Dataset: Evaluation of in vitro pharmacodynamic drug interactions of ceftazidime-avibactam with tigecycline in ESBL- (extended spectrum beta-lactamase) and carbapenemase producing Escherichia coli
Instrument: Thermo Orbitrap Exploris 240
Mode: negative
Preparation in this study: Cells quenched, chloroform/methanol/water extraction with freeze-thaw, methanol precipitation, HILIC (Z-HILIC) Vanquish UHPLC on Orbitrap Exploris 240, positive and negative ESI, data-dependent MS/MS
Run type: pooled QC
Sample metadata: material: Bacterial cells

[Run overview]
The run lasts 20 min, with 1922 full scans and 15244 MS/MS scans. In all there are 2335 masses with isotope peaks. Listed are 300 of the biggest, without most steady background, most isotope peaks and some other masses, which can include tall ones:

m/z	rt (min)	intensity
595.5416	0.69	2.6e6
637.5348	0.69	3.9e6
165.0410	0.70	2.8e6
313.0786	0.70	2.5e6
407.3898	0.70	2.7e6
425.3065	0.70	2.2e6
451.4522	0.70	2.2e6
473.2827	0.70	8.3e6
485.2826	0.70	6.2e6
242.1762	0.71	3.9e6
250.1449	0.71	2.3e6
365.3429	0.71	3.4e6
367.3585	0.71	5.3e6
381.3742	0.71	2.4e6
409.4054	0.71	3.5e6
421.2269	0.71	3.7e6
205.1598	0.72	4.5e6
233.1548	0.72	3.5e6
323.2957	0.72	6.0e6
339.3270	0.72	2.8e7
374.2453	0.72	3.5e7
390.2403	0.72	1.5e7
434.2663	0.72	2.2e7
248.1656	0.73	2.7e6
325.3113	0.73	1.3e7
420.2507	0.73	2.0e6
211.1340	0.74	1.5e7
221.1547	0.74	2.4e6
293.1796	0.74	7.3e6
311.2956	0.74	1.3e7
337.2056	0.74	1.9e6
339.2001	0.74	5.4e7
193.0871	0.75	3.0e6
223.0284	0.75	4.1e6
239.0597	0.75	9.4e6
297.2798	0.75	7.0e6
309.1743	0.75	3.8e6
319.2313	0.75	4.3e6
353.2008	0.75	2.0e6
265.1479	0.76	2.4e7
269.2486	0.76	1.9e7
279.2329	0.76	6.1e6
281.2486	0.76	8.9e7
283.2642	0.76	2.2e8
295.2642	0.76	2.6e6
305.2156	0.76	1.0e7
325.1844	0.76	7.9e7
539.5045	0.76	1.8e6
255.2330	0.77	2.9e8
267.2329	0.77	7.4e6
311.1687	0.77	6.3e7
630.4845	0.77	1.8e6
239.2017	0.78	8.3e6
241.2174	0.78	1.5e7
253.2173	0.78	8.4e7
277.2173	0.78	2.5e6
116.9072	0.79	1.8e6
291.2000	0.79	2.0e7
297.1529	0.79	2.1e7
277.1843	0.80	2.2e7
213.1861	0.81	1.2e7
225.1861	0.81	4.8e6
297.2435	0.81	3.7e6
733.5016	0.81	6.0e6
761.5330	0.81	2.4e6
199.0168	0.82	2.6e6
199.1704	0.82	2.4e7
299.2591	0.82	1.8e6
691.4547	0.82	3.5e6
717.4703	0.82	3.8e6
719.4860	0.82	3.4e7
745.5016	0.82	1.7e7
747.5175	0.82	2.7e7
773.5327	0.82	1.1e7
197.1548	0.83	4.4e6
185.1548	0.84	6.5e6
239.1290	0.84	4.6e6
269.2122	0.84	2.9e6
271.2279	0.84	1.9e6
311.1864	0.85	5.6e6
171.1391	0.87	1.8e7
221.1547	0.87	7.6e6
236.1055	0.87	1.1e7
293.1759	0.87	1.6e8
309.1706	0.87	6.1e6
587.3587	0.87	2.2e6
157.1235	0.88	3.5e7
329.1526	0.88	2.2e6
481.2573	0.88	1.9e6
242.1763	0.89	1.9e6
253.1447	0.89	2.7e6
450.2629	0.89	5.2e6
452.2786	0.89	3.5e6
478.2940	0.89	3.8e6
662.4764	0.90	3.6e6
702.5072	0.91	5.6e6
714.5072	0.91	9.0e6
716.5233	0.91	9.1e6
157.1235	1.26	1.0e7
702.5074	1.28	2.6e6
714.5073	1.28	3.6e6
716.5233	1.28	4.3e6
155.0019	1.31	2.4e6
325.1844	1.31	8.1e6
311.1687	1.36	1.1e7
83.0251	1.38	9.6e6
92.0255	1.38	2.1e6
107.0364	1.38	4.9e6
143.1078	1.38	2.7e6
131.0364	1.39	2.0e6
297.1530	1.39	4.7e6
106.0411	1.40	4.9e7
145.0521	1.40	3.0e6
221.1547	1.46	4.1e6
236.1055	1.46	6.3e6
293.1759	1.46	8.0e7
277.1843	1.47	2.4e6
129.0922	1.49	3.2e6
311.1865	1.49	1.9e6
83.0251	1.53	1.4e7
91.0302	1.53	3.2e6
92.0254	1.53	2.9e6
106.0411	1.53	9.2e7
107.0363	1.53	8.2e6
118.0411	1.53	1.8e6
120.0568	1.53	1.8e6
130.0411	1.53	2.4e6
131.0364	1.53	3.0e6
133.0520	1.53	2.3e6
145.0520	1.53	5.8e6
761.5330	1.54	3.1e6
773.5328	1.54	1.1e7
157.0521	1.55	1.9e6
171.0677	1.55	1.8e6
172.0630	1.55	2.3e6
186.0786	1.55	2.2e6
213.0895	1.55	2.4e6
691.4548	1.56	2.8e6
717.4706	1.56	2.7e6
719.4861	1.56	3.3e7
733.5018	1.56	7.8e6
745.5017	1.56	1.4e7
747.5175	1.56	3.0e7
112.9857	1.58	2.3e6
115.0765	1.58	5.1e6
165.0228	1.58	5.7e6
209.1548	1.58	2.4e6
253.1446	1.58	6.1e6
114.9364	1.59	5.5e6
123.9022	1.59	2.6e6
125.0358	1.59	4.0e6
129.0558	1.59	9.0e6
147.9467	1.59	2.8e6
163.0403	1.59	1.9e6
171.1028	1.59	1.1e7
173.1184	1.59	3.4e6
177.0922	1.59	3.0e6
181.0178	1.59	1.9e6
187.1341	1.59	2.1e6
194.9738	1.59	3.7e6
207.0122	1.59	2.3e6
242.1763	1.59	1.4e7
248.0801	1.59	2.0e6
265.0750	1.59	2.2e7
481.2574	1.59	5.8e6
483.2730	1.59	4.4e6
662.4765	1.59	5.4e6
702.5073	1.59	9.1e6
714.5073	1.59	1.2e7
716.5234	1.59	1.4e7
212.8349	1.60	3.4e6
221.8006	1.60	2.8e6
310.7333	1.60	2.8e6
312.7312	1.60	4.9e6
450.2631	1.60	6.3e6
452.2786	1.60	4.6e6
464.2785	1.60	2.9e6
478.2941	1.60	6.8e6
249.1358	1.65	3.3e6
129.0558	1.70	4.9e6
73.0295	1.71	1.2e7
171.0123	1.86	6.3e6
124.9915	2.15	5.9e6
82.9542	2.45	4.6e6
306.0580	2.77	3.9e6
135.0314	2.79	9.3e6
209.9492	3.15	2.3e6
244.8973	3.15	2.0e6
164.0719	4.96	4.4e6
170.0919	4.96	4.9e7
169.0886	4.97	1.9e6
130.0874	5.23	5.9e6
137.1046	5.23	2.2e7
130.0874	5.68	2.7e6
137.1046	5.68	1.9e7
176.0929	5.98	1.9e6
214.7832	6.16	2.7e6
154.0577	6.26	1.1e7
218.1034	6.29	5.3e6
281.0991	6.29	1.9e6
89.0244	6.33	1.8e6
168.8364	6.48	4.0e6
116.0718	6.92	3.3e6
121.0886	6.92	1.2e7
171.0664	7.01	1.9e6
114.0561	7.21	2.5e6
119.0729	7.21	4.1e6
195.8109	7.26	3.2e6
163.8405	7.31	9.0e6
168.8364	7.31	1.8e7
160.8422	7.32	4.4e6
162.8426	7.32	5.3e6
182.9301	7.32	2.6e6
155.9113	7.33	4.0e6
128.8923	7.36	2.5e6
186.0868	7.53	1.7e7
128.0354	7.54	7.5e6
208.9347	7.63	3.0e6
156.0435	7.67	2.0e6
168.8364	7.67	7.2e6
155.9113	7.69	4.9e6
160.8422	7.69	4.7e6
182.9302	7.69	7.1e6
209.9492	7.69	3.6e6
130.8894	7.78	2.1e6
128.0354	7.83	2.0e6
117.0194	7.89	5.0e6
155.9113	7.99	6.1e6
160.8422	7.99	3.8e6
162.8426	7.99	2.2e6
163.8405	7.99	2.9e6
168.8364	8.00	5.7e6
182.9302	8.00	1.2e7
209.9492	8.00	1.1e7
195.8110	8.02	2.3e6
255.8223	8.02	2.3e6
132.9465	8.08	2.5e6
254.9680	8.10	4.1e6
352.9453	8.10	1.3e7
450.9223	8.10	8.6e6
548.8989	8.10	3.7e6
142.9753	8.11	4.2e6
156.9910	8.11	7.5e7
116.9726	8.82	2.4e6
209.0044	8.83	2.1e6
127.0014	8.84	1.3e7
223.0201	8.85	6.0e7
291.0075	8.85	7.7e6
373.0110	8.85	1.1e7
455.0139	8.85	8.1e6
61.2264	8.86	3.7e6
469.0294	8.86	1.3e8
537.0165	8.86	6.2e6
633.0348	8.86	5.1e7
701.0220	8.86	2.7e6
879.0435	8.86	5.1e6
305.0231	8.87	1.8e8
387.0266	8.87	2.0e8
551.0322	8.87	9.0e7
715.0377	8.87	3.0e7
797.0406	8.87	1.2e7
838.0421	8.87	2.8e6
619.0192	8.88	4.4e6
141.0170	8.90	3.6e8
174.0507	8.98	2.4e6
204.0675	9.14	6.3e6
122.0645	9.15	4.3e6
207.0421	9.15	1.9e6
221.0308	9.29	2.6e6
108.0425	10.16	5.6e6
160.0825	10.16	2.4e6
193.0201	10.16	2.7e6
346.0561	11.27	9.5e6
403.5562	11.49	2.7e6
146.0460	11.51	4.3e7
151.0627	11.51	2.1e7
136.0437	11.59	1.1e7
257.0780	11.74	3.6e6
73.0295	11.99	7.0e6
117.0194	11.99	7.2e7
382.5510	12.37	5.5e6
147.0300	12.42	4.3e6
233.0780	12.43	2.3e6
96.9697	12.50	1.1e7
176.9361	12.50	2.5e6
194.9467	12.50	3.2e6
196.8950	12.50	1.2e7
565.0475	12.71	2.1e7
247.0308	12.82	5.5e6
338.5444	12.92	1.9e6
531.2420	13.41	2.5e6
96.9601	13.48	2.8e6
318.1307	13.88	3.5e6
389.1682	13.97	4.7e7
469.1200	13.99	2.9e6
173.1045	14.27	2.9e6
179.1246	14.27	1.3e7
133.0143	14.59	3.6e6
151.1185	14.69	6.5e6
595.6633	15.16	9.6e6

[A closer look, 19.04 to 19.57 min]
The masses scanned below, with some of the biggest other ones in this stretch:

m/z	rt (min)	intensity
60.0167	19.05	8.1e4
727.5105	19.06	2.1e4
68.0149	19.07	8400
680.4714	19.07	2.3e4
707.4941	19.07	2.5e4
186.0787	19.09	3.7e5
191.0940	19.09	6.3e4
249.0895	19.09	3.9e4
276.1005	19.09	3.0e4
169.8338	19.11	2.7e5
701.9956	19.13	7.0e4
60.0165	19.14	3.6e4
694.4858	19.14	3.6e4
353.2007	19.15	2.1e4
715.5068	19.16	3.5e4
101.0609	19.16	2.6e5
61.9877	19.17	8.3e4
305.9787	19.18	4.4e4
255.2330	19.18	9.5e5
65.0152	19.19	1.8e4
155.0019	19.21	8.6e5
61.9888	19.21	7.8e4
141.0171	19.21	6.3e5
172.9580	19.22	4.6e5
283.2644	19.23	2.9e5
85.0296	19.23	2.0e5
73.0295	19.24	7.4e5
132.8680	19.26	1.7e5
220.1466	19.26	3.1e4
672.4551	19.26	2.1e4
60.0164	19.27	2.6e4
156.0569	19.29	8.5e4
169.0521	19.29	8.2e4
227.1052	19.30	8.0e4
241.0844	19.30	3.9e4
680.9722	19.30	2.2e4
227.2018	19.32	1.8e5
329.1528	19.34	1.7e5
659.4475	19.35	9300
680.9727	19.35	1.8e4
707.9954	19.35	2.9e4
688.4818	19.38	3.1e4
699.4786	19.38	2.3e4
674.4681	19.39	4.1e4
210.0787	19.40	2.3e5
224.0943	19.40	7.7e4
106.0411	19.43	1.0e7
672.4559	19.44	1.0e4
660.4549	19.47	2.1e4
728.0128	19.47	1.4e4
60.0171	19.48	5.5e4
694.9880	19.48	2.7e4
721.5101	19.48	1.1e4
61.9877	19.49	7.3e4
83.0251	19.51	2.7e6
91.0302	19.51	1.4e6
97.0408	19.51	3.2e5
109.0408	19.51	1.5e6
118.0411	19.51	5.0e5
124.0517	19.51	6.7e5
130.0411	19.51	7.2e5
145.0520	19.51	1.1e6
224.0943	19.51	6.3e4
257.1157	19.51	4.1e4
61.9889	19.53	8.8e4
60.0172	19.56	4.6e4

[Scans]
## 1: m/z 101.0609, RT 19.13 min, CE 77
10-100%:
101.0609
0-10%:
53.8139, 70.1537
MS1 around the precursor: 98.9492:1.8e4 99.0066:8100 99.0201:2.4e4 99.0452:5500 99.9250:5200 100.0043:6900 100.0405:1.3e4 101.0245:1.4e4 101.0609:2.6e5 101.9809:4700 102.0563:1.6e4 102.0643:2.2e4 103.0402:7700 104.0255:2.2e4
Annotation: The ion is C5H9O2-. A better scan would help confirm this.

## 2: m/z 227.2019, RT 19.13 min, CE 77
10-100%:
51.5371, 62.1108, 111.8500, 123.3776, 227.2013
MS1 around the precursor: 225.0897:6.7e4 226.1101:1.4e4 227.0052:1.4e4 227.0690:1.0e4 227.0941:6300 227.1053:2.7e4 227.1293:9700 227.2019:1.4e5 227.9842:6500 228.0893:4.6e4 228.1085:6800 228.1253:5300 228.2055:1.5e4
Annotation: The ion is C14H27O2-. A better scan would help confirm this.

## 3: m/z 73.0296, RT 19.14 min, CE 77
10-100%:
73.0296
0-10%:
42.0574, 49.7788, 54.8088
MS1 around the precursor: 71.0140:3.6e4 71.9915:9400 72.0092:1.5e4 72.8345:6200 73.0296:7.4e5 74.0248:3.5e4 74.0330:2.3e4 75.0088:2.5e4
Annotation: Tentative composition C3H5O2-. A better scan would help confirm this.

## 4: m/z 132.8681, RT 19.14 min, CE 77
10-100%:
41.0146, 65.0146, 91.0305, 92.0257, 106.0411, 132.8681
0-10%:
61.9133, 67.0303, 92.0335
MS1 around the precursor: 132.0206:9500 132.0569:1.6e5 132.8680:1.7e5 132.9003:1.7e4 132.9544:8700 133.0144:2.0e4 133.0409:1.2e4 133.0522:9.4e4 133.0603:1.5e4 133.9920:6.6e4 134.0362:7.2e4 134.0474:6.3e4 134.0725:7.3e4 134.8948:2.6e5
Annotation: No confident formula. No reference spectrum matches.

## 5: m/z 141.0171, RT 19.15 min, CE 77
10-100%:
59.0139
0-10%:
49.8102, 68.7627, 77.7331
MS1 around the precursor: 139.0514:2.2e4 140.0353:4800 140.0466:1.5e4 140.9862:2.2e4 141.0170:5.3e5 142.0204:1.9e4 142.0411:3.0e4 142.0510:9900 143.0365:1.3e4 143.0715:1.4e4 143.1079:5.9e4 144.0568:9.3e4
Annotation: Tentative composition C4H6NaO4-. Another ion of the same compound would help confirm this.
Fragment ions:
59.0139 = C2H3O2- (loss of C2H3NaO2)

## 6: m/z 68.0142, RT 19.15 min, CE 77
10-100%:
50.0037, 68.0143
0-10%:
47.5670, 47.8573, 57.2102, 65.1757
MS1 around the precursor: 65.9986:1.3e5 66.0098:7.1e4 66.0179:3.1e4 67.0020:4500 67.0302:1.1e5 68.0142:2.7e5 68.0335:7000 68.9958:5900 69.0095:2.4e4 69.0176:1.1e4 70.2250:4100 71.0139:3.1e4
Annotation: C3H2NO-; most likely C3H3NO as [M-H]-. No structure assigned. A better scan would help confirm this.
Fragment ions:
50.0037 = C3N- (loss of H2O)
68.0143 = C3H2NO- (precursor)

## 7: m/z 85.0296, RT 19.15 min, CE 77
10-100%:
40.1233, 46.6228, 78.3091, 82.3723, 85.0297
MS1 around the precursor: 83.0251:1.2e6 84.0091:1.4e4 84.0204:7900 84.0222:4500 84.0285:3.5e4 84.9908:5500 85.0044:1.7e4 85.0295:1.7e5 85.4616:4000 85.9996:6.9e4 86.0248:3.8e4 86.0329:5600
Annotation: Tentative composition C4H5O2-. A better scan would help confirm this.

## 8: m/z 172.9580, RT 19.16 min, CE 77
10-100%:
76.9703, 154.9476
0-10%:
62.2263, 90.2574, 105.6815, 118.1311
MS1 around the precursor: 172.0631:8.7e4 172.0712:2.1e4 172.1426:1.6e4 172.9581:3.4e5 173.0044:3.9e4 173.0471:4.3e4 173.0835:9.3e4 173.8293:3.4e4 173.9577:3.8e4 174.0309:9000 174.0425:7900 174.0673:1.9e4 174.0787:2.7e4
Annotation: Tentative composition C2H5O5S2-. A better scan would help confirm this.
Fragment ions:
76.9703 = CHO2S- (loss of CH4O3S)
154.9476 = C2H3O4S2- (loss of H2O)

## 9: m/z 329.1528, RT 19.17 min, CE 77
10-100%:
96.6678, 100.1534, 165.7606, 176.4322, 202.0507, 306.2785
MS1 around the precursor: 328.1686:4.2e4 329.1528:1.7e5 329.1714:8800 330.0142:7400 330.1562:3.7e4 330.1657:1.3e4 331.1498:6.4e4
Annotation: Tentative composition C17H26ClO4-. A better scan would help confirm this. Much of the strong signal is not assigned to this ion.

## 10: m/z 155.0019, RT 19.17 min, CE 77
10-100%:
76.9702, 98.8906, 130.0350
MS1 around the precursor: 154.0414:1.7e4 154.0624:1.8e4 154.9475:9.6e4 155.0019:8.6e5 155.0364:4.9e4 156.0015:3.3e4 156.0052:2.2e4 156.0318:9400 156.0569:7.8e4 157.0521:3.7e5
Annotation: Tentative composition C3H7O5S-.

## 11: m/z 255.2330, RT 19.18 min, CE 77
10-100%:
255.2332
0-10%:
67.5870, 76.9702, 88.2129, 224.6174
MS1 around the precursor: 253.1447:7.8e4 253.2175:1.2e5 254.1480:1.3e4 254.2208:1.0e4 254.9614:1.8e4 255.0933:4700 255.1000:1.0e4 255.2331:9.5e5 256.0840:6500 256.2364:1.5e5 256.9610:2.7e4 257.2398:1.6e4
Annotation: The ion is C16H31O2-. A better scan would help confirm this.

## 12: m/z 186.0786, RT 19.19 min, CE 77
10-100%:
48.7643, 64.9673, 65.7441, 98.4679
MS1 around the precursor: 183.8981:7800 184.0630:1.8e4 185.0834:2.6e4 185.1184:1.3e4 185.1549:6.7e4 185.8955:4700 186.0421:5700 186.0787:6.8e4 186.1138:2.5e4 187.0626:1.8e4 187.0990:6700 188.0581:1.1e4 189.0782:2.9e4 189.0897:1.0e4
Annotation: The ion is C9H8N5-. A better scan would help confirm this. Much of the strong signal is not assigned to this ion.

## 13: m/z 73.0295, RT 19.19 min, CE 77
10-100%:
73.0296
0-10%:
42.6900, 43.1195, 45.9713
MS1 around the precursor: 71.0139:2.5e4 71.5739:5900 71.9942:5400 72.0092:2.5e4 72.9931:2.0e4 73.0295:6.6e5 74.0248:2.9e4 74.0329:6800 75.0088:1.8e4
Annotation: The ion is C3H5O2-. A better scan would help confirm this.

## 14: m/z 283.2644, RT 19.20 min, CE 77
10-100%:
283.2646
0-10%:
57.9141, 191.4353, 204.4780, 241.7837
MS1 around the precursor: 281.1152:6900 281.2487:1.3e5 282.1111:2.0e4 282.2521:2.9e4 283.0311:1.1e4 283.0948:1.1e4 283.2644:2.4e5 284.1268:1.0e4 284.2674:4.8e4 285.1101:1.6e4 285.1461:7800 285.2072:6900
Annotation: The ion is C18H35O2-. A better scan would help confirm this.

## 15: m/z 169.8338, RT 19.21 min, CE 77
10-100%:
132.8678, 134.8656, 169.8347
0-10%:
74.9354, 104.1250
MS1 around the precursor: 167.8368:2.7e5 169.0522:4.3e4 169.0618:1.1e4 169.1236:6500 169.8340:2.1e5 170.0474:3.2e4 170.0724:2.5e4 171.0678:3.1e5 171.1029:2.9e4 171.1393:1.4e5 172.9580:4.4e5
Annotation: Reads as inorganic or metal-containing ion. A better scan would help confirm this.

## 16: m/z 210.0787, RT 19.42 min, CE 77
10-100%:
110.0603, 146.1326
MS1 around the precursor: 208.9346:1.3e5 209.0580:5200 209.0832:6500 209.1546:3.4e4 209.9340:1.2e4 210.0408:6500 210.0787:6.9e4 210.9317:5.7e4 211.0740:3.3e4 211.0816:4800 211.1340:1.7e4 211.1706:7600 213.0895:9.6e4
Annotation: The ion is C11H8N5-. A better scan would help confirm this. Much of the strong signal is not assigned to this ion.

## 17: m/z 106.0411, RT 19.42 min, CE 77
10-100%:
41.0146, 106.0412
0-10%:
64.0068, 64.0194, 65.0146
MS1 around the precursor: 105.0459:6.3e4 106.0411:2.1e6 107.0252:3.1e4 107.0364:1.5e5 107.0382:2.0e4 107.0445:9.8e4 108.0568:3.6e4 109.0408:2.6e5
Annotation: C5H4N3-; most likely C5H5N3 as [M-H]-. No structure assigned.
Fragment ions:
64.0194 = C4H2N- (loss of CH2N2)
65.0146 = C3HN2- (loss of C2H3N)
106.0412 = C5H4N3- (precursor)
Chance of each structure for C5H5N3 [M-H]-:
5-ethynyl-1H-imidazol-2-amine, C#Cc1cnc(N)[nH]1 0.10
CC(CC#N)=NC#N (in silico) 0.04
not listed 0.86

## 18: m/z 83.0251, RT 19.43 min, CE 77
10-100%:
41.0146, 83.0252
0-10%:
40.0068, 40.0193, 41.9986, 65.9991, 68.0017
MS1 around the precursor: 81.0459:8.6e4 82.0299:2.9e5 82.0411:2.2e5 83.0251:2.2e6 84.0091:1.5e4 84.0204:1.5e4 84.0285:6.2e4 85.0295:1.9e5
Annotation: The ion is C3H3N2O-.
Fragment ions:
40.0193 = C2H2N- (loss of HNCO)
41.9986 = CNO- (loss of C2H3N)
65.9991 = C3NO- (loss of NH3)
68.0017 = C2N2O-•
83.0252 = C3H3N2O- (precursor)

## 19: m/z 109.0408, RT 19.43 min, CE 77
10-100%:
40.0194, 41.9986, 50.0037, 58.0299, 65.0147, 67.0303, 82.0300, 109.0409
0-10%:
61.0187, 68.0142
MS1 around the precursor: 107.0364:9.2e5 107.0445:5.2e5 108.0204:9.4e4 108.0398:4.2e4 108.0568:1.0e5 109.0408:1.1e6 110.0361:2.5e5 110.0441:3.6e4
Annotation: C5H5N2O-; most likely C5H6N2O as [M-H]-. No structure assigned.
Fragment ions:
40.0194 = C2H2N- (loss of C3H3NO)
41.9986 = CNO- (loss of C4H5N)
50.0037 = C3N- (loss of C2H5NO)
65.0147 = C3HN2- (loss of C2H4O)
67.0303 = C3H3N2- (loss of C2H2O)
68.0142 = C3H2NO- (loss of C2H3N)
82.0300 = C4H4NO- (loss of HCN)
109.0409 = C5H5N2O- (precursor)
Chance of each structure for C5H6N2O [M-H]-:
N-[(Z)-2-cyanoethenyl]acetamide, CC(=O)NC=CC#N 0.30
N-(1-cyanoethenyl)acetamide, C=C(C#N)NC(C)=O 0.08
not listed 0.62

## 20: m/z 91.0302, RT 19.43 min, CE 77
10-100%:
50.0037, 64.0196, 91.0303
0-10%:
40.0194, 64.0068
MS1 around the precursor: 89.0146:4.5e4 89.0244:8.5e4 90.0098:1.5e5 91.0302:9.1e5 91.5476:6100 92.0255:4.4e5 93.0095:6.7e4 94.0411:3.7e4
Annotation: The ion is C5H3N2-.
Fragment ions:
50.0037 = C3N- (loss of C2H3N)
64.0068 = C3N2-•
64.0196 = C4H2N- (loss of HCN)
91.0303 = C5H3N2- (precursor)

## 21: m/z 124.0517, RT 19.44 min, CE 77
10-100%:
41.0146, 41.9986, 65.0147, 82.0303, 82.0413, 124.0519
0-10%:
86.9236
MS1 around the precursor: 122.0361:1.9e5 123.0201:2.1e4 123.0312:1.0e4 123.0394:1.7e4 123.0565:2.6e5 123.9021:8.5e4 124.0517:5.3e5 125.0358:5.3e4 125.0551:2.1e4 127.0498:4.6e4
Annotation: The ion is C5H6N3O-.
Fragment ions:
41.9986 = CNO- (loss of C4H6N2)
65.0147 = C3HN2- (loss of C2H5NO)
82.0303 = C4H4NO- (loss of CH2N2)
82.0413 = C3H4N3- (loss of C2H2O)
124.0519 = C5H6N3O- (precursor)

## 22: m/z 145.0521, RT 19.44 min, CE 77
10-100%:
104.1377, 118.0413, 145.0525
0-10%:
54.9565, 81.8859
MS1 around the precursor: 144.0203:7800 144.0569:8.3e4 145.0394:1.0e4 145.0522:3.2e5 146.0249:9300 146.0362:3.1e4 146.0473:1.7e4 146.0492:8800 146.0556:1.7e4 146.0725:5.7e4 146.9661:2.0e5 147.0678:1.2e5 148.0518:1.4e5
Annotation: C7H5N4-; most likely C7H6N4 as [M-H]-. No structure assigned.
Fragment ions:
118.0413 = C6H4N3- (loss of HCN)
145.0525 = C7H5N4- (precursor)

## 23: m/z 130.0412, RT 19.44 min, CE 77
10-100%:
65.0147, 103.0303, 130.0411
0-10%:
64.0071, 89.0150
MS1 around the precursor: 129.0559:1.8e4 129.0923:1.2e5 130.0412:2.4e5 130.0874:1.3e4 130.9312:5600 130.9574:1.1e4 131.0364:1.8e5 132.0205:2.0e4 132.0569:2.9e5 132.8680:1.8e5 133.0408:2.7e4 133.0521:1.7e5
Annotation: C7H4N3-; most likely C7H5N3 as [M-H]-. No structure assigned.
Fragment ions:
64.0071 = C3N2-•
65.0147 = C3HN2- (loss of C4H3N)
130.0411 = C7H4N3- (precursor)
Chance of each structure for C7H5N3 [M-H]-:
(4-iminocyclohexa-2,5-dien-1-ylidene)cyanamide, N#CN=C1C=CC(=N)C=C1 0.09
2-methylprop-1-ene-1,1,3-tricarbonitrile, CC(CC#N)=C(C#N)C#N 0.09
Cc1[nH]c(C#N)cc1C#N (in silico) 0.04
not listed 0.78

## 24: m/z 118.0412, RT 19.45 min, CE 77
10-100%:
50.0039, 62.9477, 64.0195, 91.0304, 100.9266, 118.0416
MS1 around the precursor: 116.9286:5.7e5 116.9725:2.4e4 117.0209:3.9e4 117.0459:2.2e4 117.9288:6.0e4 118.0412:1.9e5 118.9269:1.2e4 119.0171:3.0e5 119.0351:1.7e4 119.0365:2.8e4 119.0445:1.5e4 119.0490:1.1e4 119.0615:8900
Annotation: C6H4N3-; most likely C6H5N3 as [M-H]-. No structure assigned.
Fragment ions:
50.0039 = C3N- (loss of C3H4N2)
64.0195 = C4H2N- (loss of C2H2N2)
91.0304 = C5H3N2- (loss of HCN)
118.0416 = C6H4N3- (precursor)
Chance of each structure for C6H5N3 [M-H]-:
1H-imidazo[4,5-b]pyridine, c1cnc2nc[nH]c2c1 0.12
not listed 0.88

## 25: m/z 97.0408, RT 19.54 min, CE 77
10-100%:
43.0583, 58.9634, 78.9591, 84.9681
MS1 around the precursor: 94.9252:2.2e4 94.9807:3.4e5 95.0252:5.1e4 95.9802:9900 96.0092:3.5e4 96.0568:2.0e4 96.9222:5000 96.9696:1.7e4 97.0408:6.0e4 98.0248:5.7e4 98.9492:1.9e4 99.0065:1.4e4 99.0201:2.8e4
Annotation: Tentative composition C4H5N2O-. Much of the strong signal is not assigned to this ion.

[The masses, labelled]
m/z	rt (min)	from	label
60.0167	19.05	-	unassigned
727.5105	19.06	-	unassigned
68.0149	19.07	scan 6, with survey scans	probably an isotope peak of 66.0098, and not the ion that its scan alone suggests
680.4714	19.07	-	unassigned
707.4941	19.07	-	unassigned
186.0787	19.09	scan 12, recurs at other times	probably C9H8N5- (the spectrum may be mixed) (perhaps background, or a peak's tail)
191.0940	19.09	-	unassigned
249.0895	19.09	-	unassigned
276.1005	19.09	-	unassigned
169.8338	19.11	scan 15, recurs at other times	probably an inorganic or metal-containing ion (perhaps background, or a peak's tail)
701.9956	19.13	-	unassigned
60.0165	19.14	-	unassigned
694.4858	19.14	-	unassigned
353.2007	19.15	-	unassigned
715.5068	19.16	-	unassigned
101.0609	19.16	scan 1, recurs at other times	probably C5H9O2- (perhaps background, or a peak's tail)
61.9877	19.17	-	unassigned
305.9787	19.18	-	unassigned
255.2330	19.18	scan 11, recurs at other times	probably C16H31O2- (perhaps background, or a peak's tail)
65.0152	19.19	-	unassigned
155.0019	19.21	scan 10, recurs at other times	tentatively C3H7O5S- (perhaps background, or a peak's tail)
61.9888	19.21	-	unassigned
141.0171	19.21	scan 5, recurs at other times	tentatively C4H6NaO4- (perhaps background, or a peak's tail)
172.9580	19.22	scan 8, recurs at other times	tentatively C2H5O5S2- (perhaps background, or a peak's tail)
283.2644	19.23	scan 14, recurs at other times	probably C18H35O2- (perhaps background, or a peak's tail)
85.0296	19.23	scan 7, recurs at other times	tentatively C4H5O2- (perhaps background, or a peak's tail)
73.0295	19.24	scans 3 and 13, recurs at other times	tentatively C3H5O2- (perhaps background, or a peak's tail)
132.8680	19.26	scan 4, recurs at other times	unassigned (perhaps background, or a peak's tail)
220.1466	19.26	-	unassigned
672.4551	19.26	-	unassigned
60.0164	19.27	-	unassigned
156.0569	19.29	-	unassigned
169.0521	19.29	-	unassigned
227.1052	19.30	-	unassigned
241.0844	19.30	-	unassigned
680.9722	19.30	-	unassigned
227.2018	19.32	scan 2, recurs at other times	probably C14H27O2- (perhaps background, or a peak's tail)
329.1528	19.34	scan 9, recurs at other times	tentatively C17H26ClO4- (the spectrum may be mixed) (perhaps background, or a peak's tail)
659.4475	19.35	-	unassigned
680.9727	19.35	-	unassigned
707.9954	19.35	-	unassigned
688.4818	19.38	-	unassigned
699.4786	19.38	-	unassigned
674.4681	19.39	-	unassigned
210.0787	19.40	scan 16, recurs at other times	probably C11H8N5- (the spectrum may be mixed) (perhaps background, or a peak's tail)
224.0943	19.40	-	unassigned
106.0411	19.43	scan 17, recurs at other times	probably C5H5N3 [M-H]- (perhaps background, or a peak's tail)
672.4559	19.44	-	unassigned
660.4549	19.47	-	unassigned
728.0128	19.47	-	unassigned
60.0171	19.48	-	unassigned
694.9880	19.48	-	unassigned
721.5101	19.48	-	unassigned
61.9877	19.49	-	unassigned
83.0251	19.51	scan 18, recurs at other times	C3H3N2O- (perhaps background, or a peak's tail)
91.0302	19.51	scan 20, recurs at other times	C5H3N2- (perhaps background, or a peak's tail)
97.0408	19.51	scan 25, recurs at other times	tentatively C4H5N2O- (the spectrum may be mixed) (perhaps background, or a peak's tail)
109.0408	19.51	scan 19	probably C5H6N2O [M-H]-
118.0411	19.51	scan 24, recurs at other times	probably C6H5N3 [M-H]- (perhaps background, or a peak's tail)
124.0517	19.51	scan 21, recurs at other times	C5H6N3O- (perhaps background, or a peak's tail)
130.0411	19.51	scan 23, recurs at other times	probably C7H5N3 [M-H]- (perhaps background, or a peak's tail)
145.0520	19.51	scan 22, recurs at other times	probably C7H6N4 [M-H]- (perhaps background, or a peak's tail)
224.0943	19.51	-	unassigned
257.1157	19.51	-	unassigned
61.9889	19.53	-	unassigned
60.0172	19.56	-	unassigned